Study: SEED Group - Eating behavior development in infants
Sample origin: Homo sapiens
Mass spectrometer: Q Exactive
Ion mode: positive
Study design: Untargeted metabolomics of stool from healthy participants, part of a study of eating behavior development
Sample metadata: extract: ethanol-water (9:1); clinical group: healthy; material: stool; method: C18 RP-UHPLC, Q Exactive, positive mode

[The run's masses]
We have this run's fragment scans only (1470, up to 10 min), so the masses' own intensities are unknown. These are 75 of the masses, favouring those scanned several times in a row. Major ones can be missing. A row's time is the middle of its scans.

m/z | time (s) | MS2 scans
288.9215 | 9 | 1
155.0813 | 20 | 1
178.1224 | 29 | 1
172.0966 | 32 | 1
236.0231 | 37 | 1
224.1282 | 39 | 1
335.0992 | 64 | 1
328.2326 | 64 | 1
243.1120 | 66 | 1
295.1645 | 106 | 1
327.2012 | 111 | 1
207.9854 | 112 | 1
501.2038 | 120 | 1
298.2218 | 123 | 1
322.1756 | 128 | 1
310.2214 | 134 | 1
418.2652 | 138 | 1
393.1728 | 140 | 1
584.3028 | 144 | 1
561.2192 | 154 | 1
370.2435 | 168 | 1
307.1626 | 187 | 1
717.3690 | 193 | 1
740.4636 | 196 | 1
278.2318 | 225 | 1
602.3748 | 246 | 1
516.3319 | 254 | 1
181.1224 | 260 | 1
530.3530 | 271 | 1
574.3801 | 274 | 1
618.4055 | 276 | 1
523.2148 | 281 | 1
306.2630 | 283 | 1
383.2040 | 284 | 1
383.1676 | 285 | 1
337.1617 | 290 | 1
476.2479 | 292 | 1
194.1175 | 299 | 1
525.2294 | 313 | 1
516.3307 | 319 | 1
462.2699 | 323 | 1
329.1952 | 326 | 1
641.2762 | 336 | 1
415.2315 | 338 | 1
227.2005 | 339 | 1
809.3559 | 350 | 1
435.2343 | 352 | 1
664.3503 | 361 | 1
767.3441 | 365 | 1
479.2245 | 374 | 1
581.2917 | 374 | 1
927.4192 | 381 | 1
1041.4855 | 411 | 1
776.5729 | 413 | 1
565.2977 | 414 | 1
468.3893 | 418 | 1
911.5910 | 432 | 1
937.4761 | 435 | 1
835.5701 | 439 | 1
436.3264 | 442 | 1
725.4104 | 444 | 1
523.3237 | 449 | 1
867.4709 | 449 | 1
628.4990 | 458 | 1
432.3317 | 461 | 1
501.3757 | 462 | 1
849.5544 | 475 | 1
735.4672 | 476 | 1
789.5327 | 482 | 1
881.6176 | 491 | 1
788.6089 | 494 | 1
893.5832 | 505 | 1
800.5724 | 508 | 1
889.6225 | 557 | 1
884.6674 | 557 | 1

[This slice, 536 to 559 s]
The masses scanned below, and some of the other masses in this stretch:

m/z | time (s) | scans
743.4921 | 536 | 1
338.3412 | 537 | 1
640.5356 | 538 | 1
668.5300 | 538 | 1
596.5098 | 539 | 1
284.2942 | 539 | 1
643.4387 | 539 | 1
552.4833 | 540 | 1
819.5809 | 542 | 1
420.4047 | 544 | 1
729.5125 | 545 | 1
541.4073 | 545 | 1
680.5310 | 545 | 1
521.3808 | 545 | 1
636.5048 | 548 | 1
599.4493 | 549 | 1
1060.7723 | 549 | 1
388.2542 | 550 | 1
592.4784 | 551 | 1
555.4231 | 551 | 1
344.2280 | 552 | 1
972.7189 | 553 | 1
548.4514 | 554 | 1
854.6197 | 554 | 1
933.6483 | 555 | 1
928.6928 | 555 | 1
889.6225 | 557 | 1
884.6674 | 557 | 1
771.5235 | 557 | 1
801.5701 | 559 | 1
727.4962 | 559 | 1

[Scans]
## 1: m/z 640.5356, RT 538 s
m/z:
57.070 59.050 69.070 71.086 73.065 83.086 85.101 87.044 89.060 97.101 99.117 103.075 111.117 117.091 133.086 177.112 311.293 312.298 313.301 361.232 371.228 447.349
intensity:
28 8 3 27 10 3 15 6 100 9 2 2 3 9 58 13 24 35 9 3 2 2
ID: [M+NH4]+ of C34H70O9; a weak lead is CCCCCCCCCCCCCCCCCCOCCOCCOCCOCCOCCOCCOCCOCCO or something close to it.
Peak assignments:
  m/z 311.293 C20H39O2+
  m/z 117.091 C6H13O2+
  m/z 97.101 C7H13+
  m/z 87.044 C4H7O2+
  m/z 85.101 C6H13+
  m/z 73.065 C4H9O+
  m/z 71.086 C5H11+
  m/z 59.050 C3H7O+
  m/z 57.070 C4H9+

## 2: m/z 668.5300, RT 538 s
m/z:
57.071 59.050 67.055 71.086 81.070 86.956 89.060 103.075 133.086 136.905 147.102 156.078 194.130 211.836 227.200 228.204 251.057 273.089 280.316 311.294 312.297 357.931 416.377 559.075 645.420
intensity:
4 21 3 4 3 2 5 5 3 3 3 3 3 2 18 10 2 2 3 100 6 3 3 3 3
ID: [M+NH4]+ of C35H70O10; a weak lead is CCCCCCCCCCCCCCCCCC(=O)OCCOCCOCCOCCOCCOCCOCCOCCOC or something close to it.
Peak assignments:
  m/z 311.294 C20H39O2+
  m/z 227.200 C14H27O2+
  m/z 103.075 C5H11O2+
  m/z 71.086 C5H11+
  m/z 59.050 C3H7O+

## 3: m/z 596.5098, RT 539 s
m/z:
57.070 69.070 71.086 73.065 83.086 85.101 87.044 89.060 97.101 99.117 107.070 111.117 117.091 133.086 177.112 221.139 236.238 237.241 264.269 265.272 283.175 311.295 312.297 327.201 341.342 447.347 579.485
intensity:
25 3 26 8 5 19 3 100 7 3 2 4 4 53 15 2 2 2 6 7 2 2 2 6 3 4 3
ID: [M+NH4]+ of C32H66O8; a weak lead is CCCCCCCCCCCCCCCCCCOCCOCCOCCOCCOCCOCCOCCO or something close to it.
Peak assignments:
  m/z 327.201 C14H31O8+
  m/z 264.269 C18H34N+
  m/z 117.091 C6H13O2+
  m/z 111.117 C8H15+
  m/z 97.101 C7H13+
  m/z 85.101 C6H13+
  m/z 83.086 C6H11+
  m/z 73.065 C4H9O+
  m/z 71.086 C5H11+
  m/z 57.070 C4H9+

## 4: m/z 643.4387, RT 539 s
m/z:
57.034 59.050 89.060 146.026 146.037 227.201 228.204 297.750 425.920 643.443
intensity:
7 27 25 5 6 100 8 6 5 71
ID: Best ion formula, uncertain: C33H64NaO10+. Another ion of the same compound would help confirm this.
Peak assignments:
  m/z 643.443 precursor
  m/z 227.201 C14H27O2+
  m/z 89.060 C4H9O2+
  m/z 59.050 C3H7O+
  m/z 57.034 C3H5O+

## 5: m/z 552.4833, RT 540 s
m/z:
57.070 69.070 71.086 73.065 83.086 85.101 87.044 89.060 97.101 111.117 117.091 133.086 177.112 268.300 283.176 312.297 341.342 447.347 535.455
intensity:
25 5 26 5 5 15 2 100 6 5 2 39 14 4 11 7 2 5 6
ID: [M+NH4]+ of C30H62O7; a weak lead is CCCCCCCCCCCCCCCCCCOCCOCCOCCOCCOCCOCCO or something close to it.
Peak assignments:
  m/z 535.455 C30H63O7+ loss of NH3
  m/z 283.176 C12H27O7+
  m/z 268.300 C18H38N+
  m/z 111.117 C8H15+
  m/z 97.101 C7H13+
  m/z 85.101 C6H13+
  m/z 83.086 C6H11+
  m/z 73.065 C4H9O+
  m/z 71.086 C5H11+
  m/z 69.070 C5H9+
  m/z 57.070 C4H9+

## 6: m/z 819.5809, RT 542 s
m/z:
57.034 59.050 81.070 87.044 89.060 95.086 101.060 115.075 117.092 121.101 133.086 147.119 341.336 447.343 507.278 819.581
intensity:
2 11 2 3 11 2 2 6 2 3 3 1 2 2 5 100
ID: Best ion formula, uncertain: C42H84NaO13+. Another ion of the same compound would help confirm this.
Peak assignments:
  m/z 819.581 precursor
  m/z 507.278 C22H44NaO11+
  m/z 121.101 C9H13+
  m/z 117.092 C6H13O2+
  m/z 115.075 C6H11O2+
  m/z 101.060 C5H9O2+
  m/z 95.086 C7H11+
  m/z 89.060 C4H9O2+
  m/z 87.044 C4H7O2+
  m/z 81.070 C6H9+
  m/z 59.050 C3H7O+
  m/z 57.034 C3H5O+

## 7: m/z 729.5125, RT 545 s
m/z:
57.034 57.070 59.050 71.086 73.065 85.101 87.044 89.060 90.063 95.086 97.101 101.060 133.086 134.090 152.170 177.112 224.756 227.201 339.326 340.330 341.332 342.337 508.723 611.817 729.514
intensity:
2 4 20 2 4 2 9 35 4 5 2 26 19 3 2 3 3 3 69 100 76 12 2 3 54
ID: Composition C38H74NaO11+; not identified further. Another ion of the same compound would help confirm this.

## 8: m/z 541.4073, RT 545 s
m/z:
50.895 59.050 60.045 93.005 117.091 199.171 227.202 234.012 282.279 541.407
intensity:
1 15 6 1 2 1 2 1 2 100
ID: Small ions: 60.045 C2H6NO+, 59.050 C3H7O+. Formula: undetermined. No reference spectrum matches.

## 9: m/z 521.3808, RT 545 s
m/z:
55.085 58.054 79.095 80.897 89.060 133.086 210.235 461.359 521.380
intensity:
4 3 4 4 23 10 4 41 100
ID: Likely formula C29H54O6 ([M+Na]+, ion C29H54NaO6+). This scan alone may not settle the call.
Peak assignments:
  m/z 521.380 precursor
  m/z 461.359 C27H50NaO4+ loss of C2H4O2

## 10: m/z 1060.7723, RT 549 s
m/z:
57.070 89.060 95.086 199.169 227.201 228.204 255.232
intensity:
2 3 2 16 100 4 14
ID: Likely formula C54H106O18 ([M+NH4]+, ion C54H110NO18+).
Peak assignments:
  m/z 255.232 C16H31O2+
  m/z 227.201 C14H27O2+
  m/z 199.169 C12H23O2+
Ranked candidates for C54H106O18 [M+NH4]+:
  CCCCCCCCCCCC(=O)OCCOCCOCCOCCOCCOCCOCCOCCOCCOCCOCCOCCOCCOCCOCCOC(=O)CCCCCCCCCCC (in silico) 0.12
  CCCCCCCCCCCCCC(=O)OCCOCCOCCOCCOCCOCCOCCOCCOCCOCCOCCOCCOCCOCCOCCOC(=O)CCCCCCCCC (in silico) 0.05
  other 0.83

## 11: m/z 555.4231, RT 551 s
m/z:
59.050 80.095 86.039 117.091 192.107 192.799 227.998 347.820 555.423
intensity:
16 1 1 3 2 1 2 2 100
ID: Likely formula C30H60O7 ([M+Na]+, ion C30H60NaO7+). Another ion of the same compound would help confirm this.
Peak assignments:
  m/z 555.423 precursor
  m/z 117.091 C6H13O2+
  m/z 59.050 C3H7O+

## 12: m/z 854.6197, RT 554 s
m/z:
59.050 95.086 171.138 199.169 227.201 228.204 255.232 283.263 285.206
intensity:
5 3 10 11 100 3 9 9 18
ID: Best ion formula, uncertain: C44H88NO14+.
Peak assignments:
  m/z 285.206 C16H29O4+
  m/z 283.263 C18H35O2+
  m/z 255.232 C16H31O2+
  m/z 227.201 C14H27O2+
  m/z 199.169 C12H23O2+
  m/z 171.138 C10H19O2+
  m/z 59.050 C3H7O+

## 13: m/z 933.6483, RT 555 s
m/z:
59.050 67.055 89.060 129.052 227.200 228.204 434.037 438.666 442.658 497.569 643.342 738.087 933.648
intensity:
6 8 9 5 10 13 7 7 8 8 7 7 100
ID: Best ion formula, uncertain: C48H94NaO15+. This scan alone may not settle the call.

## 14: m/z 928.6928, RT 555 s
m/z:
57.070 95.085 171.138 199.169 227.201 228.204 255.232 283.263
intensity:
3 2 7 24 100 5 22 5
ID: [M+NH4]+ of C48H94O15; a weak lead is CCCCCCCCCCCC(=O)OCCOCCOCCOCCOCCOCCOCCOCCOCCOCCOCCOCCOC(=O)CCCCCCCCCCC or something close to it.
Peak assignments:
  m/z 283.263 C18H35O2+
  m/z 255.232 C16H31O2+
  m/z 227.201 C14H27O2+
  m/z 199.169 C12H23O2+
  m/z 171.138 C10H19O2+

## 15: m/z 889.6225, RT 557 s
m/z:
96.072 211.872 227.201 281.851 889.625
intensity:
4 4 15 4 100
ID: [M+Na]+ of C46H90O14; a weak lead is CCCCCCCCCCCC(=O)OCCOCCOCCOCCOCCOCCOCCOCCOCCOCCOCCOC(=O)CCCCCCCCCCC or something close to it. This scan alone may not settle the call.
Peak assignments:
  m/z 889.625 precursor
  m/z 227.201 C14H27O2+

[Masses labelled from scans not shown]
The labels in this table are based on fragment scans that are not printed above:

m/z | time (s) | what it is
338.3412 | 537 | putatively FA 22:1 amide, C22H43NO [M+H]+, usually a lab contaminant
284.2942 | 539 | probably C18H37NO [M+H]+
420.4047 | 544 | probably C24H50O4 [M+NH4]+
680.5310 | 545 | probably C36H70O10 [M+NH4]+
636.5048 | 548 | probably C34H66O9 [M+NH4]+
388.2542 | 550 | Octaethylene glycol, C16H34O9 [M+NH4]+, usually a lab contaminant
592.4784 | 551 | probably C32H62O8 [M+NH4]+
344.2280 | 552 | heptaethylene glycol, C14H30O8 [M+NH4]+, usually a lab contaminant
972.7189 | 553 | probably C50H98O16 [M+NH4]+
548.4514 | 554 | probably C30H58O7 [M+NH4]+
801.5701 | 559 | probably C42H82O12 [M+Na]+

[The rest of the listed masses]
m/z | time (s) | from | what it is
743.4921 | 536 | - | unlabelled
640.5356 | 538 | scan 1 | tentatively CCCCCCCCCCCCCCCCCCOCCOCCOCCOCCOCCOCCOCCOCCO or an isomer, C34H70O9 [M+NH4]+, usually a lab contaminant
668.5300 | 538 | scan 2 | tentatively CCCCCCCCCCCCCCCCCC(=O)OCCOCCOCCOCCOCCOCCOCCOCCOC or an isomer, C35H70O10 [M+NH4]+, usually a lab contaminant
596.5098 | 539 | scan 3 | tentatively CCCCCCCCCCCCCCCCCCOCCOCCOCCOCCOCCOCCOCCO or an isomer, C32H66O8 [M+NH4]+, usually a lab contaminant
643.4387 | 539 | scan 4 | tentatively C33H64NaO10+
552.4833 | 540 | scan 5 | tentatively CCCCCCCCCCCCCCCCCCOCCOCCOCCOCCOCCOCCO or an isomer, C30H62O7 [M+NH4]+, usually a lab contaminant
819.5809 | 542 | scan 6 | tentatively C42H84NaO13+
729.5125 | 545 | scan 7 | probably C38H74NaO11+
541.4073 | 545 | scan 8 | unlabelled
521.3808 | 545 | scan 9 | probably C29H54O6 [M+Na]+
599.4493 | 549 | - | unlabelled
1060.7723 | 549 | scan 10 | probably C54H106O18 [M+NH4]+
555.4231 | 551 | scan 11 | probably C30H60O7 [M+Na]+
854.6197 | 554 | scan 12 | tentatively C44H88NO14+
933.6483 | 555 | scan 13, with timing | probably [M+Na]+ of the molecule that gives 928.6928 (C48H94O15), usually a lab contaminant
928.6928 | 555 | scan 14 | tentatively CCCCCCCCCCCC(=O)OCCOCCOCCOCCOCCOCCOCCOCCOCCOCCOCCOCCOC(=O)CCCCCCCCCCC or an isomer, C48H94O15 [M+NH4]+, usually a lab contaminant
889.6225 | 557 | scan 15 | tentatively CCCCCCCCCCCC(=O)OCCOCCOCCOCCOCCOCCOCCOCCOCCOCCOCCOC(=O)CCCCCCCCCCC or an isomer, C46H90O14 [M+Na]+, usually a lab contaminant
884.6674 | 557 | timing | probably [M+NH4]+ of the molecule that gives 889.6225 (C46H90O14), usually a lab contaminant
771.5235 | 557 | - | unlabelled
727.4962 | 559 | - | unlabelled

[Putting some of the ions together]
- At 555 s, 2 masses probably come from one molecule, tentatively CCCCCCCCCCCC(=O)OCCOCCOCCOCCOCCOCCOCCOCCOCCOCCOCCOCCOC(=O)CCCCCCCCCCC or an isomer (C48H94O15), usually a lab contaminant: 928.6928 [M+NH4]+ and 933.6483 [M+Na]+.
- At 557 s, 2 masses probably come from one molecule, tentatively CCCCCCCCCCCC(=O)OCCOCCOCCOCCOCCOCCOCCOCCOCCOCCOCCOC(=O)CCCCCCCCCCC or an isomer (C46H90O14), usually a lab contaminant: 889.6225 [M+Na]+ and 884.6674 [M+NH4]+.